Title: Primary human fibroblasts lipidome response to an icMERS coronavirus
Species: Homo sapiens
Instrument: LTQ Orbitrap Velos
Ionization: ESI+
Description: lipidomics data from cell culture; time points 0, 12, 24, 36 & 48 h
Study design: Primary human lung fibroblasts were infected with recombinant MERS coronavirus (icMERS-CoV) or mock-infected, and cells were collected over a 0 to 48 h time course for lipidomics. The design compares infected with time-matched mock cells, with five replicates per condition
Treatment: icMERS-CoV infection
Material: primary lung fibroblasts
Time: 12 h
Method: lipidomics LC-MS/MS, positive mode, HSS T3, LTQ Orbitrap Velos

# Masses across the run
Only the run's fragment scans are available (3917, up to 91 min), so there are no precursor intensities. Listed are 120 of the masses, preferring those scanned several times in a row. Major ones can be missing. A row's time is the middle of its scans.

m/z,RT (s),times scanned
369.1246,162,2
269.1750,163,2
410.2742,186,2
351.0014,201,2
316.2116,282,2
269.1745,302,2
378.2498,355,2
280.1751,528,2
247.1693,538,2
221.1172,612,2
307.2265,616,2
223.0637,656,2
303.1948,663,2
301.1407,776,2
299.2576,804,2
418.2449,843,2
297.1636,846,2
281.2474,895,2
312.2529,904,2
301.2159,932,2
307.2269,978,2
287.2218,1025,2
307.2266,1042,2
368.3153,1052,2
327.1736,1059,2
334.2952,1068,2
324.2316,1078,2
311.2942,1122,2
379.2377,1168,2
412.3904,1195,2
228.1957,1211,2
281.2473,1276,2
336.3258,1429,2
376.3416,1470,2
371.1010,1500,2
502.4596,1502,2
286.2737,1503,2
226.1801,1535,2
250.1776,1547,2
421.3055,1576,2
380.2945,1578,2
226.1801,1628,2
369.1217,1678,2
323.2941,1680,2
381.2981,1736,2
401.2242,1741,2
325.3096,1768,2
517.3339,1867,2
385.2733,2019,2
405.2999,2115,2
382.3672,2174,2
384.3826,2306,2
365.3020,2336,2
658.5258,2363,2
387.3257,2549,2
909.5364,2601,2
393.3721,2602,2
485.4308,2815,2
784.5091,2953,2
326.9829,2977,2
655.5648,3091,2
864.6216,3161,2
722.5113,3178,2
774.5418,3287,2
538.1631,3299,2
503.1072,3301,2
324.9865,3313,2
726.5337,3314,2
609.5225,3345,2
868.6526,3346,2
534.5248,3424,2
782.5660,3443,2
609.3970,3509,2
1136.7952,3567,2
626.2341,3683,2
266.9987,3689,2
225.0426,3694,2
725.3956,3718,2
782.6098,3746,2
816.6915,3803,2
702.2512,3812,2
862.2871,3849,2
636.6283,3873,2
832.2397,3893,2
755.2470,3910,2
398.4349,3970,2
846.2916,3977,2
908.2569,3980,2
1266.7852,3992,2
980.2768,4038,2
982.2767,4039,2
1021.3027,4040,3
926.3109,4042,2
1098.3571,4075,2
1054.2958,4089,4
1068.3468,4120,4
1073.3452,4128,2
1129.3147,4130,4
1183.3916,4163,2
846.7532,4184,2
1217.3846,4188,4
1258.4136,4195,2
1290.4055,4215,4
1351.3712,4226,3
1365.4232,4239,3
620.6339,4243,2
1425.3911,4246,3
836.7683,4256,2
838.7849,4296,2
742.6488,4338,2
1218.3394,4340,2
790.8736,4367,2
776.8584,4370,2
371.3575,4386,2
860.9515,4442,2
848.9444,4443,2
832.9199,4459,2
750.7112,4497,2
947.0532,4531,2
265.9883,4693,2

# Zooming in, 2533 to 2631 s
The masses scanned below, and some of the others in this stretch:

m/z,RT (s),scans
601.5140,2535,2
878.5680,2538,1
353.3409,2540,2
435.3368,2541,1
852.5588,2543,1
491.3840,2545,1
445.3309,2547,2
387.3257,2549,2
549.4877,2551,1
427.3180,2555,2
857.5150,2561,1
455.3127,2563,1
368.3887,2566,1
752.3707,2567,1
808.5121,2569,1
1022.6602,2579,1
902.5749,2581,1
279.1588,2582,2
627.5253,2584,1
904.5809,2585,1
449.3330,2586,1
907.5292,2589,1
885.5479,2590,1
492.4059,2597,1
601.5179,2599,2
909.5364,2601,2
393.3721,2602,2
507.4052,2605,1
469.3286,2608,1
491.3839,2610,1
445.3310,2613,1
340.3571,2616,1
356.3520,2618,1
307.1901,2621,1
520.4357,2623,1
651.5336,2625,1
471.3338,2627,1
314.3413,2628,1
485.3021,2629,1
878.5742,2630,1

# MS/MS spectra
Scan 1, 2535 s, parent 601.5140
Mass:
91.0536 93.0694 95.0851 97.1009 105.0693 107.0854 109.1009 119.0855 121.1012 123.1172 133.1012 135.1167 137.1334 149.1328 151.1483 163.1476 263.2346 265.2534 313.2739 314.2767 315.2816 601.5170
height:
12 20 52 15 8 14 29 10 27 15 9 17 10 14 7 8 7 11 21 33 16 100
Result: By mass alone: 163.1476 C12H19+, 151.1483 C11H19+, 149.1328 C11H17+, 135.1167 C10H15+, 133.1012 C10H13+, 123.1172 C9H15+, 121.1012 C9H13+, 119.0855 C9H11+, 109.1009 C8H13+, 107.0854 C8H11+, 105.0693 C8H9+, 97.1009 C7H13+, 95.0851 C7H11+, 93.0694 C7H9+, 91.0536 C7H7+.

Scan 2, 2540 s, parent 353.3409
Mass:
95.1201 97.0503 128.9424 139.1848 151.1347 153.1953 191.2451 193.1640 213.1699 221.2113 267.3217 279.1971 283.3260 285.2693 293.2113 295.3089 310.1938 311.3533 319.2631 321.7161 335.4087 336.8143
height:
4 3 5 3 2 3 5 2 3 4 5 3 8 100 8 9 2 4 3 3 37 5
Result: Composition C23H45O2+; not identified further. A better scan would help confirm this. Much of the strong signal is not assigned to this ion.

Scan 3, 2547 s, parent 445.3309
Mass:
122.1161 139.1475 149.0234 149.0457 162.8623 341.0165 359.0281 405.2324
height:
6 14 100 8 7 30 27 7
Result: Likely formula C28H44O4 ([M+H]+, ion C28H45O4+).
Peak formulas, by exact mass: 139.1475 C10H19+; 149.0234 C8H5O3+
Candidates for C28H44O4 [M+H]+, with the chance of each: CCCCCCC=CCCOC(=O)c1ccccc1C(=O)OCCCCCCCCCC (in silico) (0.11); something else (0.89)

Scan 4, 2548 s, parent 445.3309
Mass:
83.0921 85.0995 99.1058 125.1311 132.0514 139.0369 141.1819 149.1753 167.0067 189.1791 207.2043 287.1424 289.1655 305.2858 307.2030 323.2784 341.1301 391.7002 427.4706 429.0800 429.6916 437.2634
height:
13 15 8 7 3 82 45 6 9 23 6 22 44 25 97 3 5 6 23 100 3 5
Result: Ion formula probably C28H45O4+. A better scan would help confirm this. Much of the strong signal is not assigned to this ion.

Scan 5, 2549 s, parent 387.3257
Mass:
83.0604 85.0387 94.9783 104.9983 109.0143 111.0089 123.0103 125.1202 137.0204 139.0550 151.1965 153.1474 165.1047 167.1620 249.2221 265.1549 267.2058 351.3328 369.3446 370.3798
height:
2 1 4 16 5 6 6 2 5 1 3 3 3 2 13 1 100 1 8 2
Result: Composition C26H43O2+; not identified further. A better scan would help confirm this. Much of the strong signal is not assigned to this ion.

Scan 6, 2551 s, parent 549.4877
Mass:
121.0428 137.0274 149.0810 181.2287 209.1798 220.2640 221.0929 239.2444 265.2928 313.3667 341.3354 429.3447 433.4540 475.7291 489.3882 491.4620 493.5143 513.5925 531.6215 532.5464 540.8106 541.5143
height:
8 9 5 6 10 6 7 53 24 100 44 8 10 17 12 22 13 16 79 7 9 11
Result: Composition C35H65O4+; not identified further. A better scan would help confirm this. Much of the strong signal is not assigned to this ion.

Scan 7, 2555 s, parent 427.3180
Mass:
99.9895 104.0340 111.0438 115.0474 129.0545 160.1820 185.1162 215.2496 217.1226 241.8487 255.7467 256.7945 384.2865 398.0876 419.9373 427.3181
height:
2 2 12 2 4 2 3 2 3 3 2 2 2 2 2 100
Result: By mass alone: 129.0545 C6H9O3+, 111.0438 C6H7O2+, 104.0340 C3H6NO3+.

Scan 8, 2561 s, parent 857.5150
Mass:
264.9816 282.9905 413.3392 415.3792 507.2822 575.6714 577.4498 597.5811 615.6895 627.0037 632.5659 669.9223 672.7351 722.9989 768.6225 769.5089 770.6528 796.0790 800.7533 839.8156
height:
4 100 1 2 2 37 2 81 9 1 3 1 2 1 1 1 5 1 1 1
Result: Ion formula probably C43H79NaO13P+. A better scan would help confirm this.

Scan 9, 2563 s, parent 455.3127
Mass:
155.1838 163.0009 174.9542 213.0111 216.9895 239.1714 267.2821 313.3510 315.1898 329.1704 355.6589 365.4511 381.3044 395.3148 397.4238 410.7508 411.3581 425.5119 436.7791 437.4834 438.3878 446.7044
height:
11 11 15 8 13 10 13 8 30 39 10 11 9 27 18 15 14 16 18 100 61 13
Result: Ion formula probably C27H44NaO4+. Another ion of the same compound would help confirm this. Much of the strong signal is not assigned to this ion.

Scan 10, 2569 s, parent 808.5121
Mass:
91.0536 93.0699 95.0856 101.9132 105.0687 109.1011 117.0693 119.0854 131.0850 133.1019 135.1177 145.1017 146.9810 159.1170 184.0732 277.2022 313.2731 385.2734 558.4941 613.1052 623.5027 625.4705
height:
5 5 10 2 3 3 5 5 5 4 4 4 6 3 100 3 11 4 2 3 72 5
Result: Likely formula C44H74NO10P ([M+H]+, ion C44H75NO10P+). Class: Glycerophospholipids.
Peak formulas, by exact mass: 91.0536 C7H7+; 93.0699 C7H9+; 95.0856 C7H11+; 117.0693 C9H9+; 119.0854 C9H11+; 131.0850 C10H11+; 133.1019 C10H13+; 184.0732 C5H15NO4P+; 313.2731 C19H37O3+

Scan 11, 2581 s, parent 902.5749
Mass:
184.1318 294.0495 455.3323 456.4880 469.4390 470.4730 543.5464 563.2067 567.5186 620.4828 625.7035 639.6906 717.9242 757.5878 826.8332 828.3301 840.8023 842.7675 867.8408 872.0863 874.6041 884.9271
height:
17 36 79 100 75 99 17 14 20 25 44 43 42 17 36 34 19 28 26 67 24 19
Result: Ion formula probably C47H85NO13P+. Much of the strong signal is not assigned to this ion.

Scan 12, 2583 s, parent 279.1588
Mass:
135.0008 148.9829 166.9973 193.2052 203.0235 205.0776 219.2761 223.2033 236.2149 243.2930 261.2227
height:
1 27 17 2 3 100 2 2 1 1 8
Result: Composition C16H23O4+; not identified further. A better scan would help confirm this. Much of the strong signal is not assigned to this ion.

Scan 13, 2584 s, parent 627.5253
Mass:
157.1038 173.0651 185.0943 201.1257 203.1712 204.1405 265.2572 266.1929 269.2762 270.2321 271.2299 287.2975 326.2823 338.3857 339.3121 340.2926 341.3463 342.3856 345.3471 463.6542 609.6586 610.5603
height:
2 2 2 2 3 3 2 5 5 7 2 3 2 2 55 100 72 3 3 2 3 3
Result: Ion formula probably C41H69O4+. The selected precursor is its M+2 isotope peak.

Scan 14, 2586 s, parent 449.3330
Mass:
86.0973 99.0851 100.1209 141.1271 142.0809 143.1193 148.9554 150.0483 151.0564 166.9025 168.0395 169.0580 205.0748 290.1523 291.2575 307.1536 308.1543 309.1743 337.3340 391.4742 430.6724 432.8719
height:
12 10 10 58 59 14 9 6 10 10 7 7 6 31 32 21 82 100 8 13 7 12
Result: By mass alone: 168.0395 C6H6N3O3+, 141.1271 C9H17O+.

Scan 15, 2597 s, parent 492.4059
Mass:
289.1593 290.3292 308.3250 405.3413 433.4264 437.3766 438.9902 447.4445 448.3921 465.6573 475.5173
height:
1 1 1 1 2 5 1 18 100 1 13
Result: Ranked ion formulas (unconfirmed): C30H54NO4+, score 0.10.

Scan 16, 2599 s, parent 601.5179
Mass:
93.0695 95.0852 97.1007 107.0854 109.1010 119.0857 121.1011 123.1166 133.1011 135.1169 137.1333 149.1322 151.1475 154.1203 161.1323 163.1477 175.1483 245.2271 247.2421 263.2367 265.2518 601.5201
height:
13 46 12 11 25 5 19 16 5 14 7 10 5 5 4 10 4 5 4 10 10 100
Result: Likely formula C39H70O5 ([M+H-H2O]+, ion C39H69O4+).
Peak formulas, by exact mass: 93.0695 C7H9+; 95.0852 C7H11+; 97.1007 C7H13+; 107.0854 C8H11+; 109.1010 C8H13+; 119.0857 C9H11+; 121.1011 C9H13+; 123.1166 C9H15+; 133.1011 C10H13+; 135.1169 C10H15+; 149.1322 C11H17+; 151.1475 C11H19+; 161.1323 C12H17+; 163.1477 C12H19+; 175.1483 C13H19+; 245.2271 C18H29+; 247.2421 C18H31+; 263.2367 C18H31O+; 265.2518 C18H33O+; 601.5201 C39H69O4+ precursor

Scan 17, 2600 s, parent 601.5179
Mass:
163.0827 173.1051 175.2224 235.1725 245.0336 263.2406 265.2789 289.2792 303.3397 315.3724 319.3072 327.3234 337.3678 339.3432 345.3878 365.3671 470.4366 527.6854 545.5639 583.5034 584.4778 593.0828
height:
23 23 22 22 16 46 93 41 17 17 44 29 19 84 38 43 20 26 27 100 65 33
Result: Ion formula probably C39H69O4+. A better scan would help confirm this. Much of the strong signal is not assigned to this ion.

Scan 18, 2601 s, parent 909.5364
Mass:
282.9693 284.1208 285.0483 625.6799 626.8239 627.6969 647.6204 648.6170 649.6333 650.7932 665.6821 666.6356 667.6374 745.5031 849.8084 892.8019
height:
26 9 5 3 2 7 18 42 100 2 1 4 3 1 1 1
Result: Ion formula probably C47H81NaO13P+. The selected precursor is its M+2 isotope peak.

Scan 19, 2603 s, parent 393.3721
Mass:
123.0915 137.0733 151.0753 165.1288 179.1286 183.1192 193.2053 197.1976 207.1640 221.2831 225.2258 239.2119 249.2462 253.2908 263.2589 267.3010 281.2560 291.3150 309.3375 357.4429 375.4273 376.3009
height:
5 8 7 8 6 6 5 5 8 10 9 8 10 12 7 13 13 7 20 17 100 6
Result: Ion formula probably C26H49O2+. A better scan would help confirm this. Much of the strong signal is not assigned to this ion.

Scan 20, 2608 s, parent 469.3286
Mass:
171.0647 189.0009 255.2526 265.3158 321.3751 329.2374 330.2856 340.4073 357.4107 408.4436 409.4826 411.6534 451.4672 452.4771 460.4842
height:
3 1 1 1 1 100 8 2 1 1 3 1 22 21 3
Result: Ion formula probably C28H46NaO4+. A better scan would help confirm this. Much of the strong signal is not assigned to this ion.

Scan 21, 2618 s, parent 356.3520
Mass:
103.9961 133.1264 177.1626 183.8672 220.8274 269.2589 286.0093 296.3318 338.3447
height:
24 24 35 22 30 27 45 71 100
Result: Composition C22H46NO2+; not identified further.

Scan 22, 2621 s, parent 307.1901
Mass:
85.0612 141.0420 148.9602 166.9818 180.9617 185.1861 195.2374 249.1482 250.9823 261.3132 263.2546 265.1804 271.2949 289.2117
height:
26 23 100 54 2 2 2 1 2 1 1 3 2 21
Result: Composition C18H27O4+; not identified further. A better scan would help confirm this. Much of the strong signal is not assigned to this ion.

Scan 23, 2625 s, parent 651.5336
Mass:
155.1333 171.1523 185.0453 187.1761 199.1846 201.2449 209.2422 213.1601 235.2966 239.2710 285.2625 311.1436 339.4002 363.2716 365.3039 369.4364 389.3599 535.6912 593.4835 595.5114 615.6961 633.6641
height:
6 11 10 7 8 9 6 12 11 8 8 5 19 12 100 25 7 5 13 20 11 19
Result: Ion formula probably C43H71O4+. A better scan would help confirm this.

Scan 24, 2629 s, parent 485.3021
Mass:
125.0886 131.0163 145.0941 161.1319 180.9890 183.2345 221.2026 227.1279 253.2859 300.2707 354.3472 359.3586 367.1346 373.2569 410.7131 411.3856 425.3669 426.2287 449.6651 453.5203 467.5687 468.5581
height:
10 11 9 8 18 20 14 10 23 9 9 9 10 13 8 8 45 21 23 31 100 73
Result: Precursor loses C3H9N to 426.2287. By mass alone: 161.1319 C12H17+.

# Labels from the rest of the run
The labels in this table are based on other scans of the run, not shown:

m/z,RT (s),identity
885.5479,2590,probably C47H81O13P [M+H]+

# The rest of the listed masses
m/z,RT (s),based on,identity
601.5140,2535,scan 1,unknown
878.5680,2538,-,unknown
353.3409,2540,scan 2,probably C23H45O2+ (the spectrum may be mixed)
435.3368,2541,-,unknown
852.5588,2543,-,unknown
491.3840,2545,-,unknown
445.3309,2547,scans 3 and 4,probably C28H44O4 [M+H]+
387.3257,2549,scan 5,probably C26H43O2+ (the spectrum may be mixed)
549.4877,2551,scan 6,probably C35H65O4+ (the spectrum may be mixed)
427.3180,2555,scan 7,unknown
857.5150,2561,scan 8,tentatively C43H79NaO13P+
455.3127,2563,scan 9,tentatively C27H44NaO4+ (the spectrum may be mixed)
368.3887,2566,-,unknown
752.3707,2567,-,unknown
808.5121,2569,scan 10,probably C44H74NO10P [M+H]+
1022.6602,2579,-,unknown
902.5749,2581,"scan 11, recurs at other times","tentatively C47H85NO13P+ (the spectrum may be mixed) (perhaps background, or a peak's tail)"
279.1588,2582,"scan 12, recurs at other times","probably C16H23O4+ (the spectrum may be mixed) (perhaps background, or a peak's tail)"
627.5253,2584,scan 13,perhaps an isotope peak of C41H69O4+
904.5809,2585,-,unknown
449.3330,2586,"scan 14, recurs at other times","unknown (perhaps background, or a peak's tail)"
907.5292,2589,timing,probably [M+Na]+ of the molecule that gives 885.5479 (C47H81O13P)
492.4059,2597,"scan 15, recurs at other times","unknown (perhaps background, or a peak's tail)"
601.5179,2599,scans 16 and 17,probably C39H70O5 [M+H-H2O]+
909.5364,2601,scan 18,perhaps an isotope peak of C47H81NaO13P+
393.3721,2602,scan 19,tentatively C26H49O2+ (the spectrum may be mixed)
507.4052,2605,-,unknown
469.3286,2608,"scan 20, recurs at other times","tentatively C28H46NaO4+ (the spectrum may be mixed) (perhaps background, or a peak's tail)"
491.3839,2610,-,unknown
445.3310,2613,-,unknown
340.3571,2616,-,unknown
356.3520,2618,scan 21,probably C22H46NO2+
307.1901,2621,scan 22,probably C18H27O4+ (the spectrum may be mixed)
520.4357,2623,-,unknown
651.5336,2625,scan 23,tentatively C43H71O4+
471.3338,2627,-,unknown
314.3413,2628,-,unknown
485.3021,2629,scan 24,unknown
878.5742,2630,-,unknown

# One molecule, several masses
- At 2590 s, 2 masses probably come from one molecule, C47H81O13P: 885.5479 [M+H]+ and 907.5292 [M+Na]+.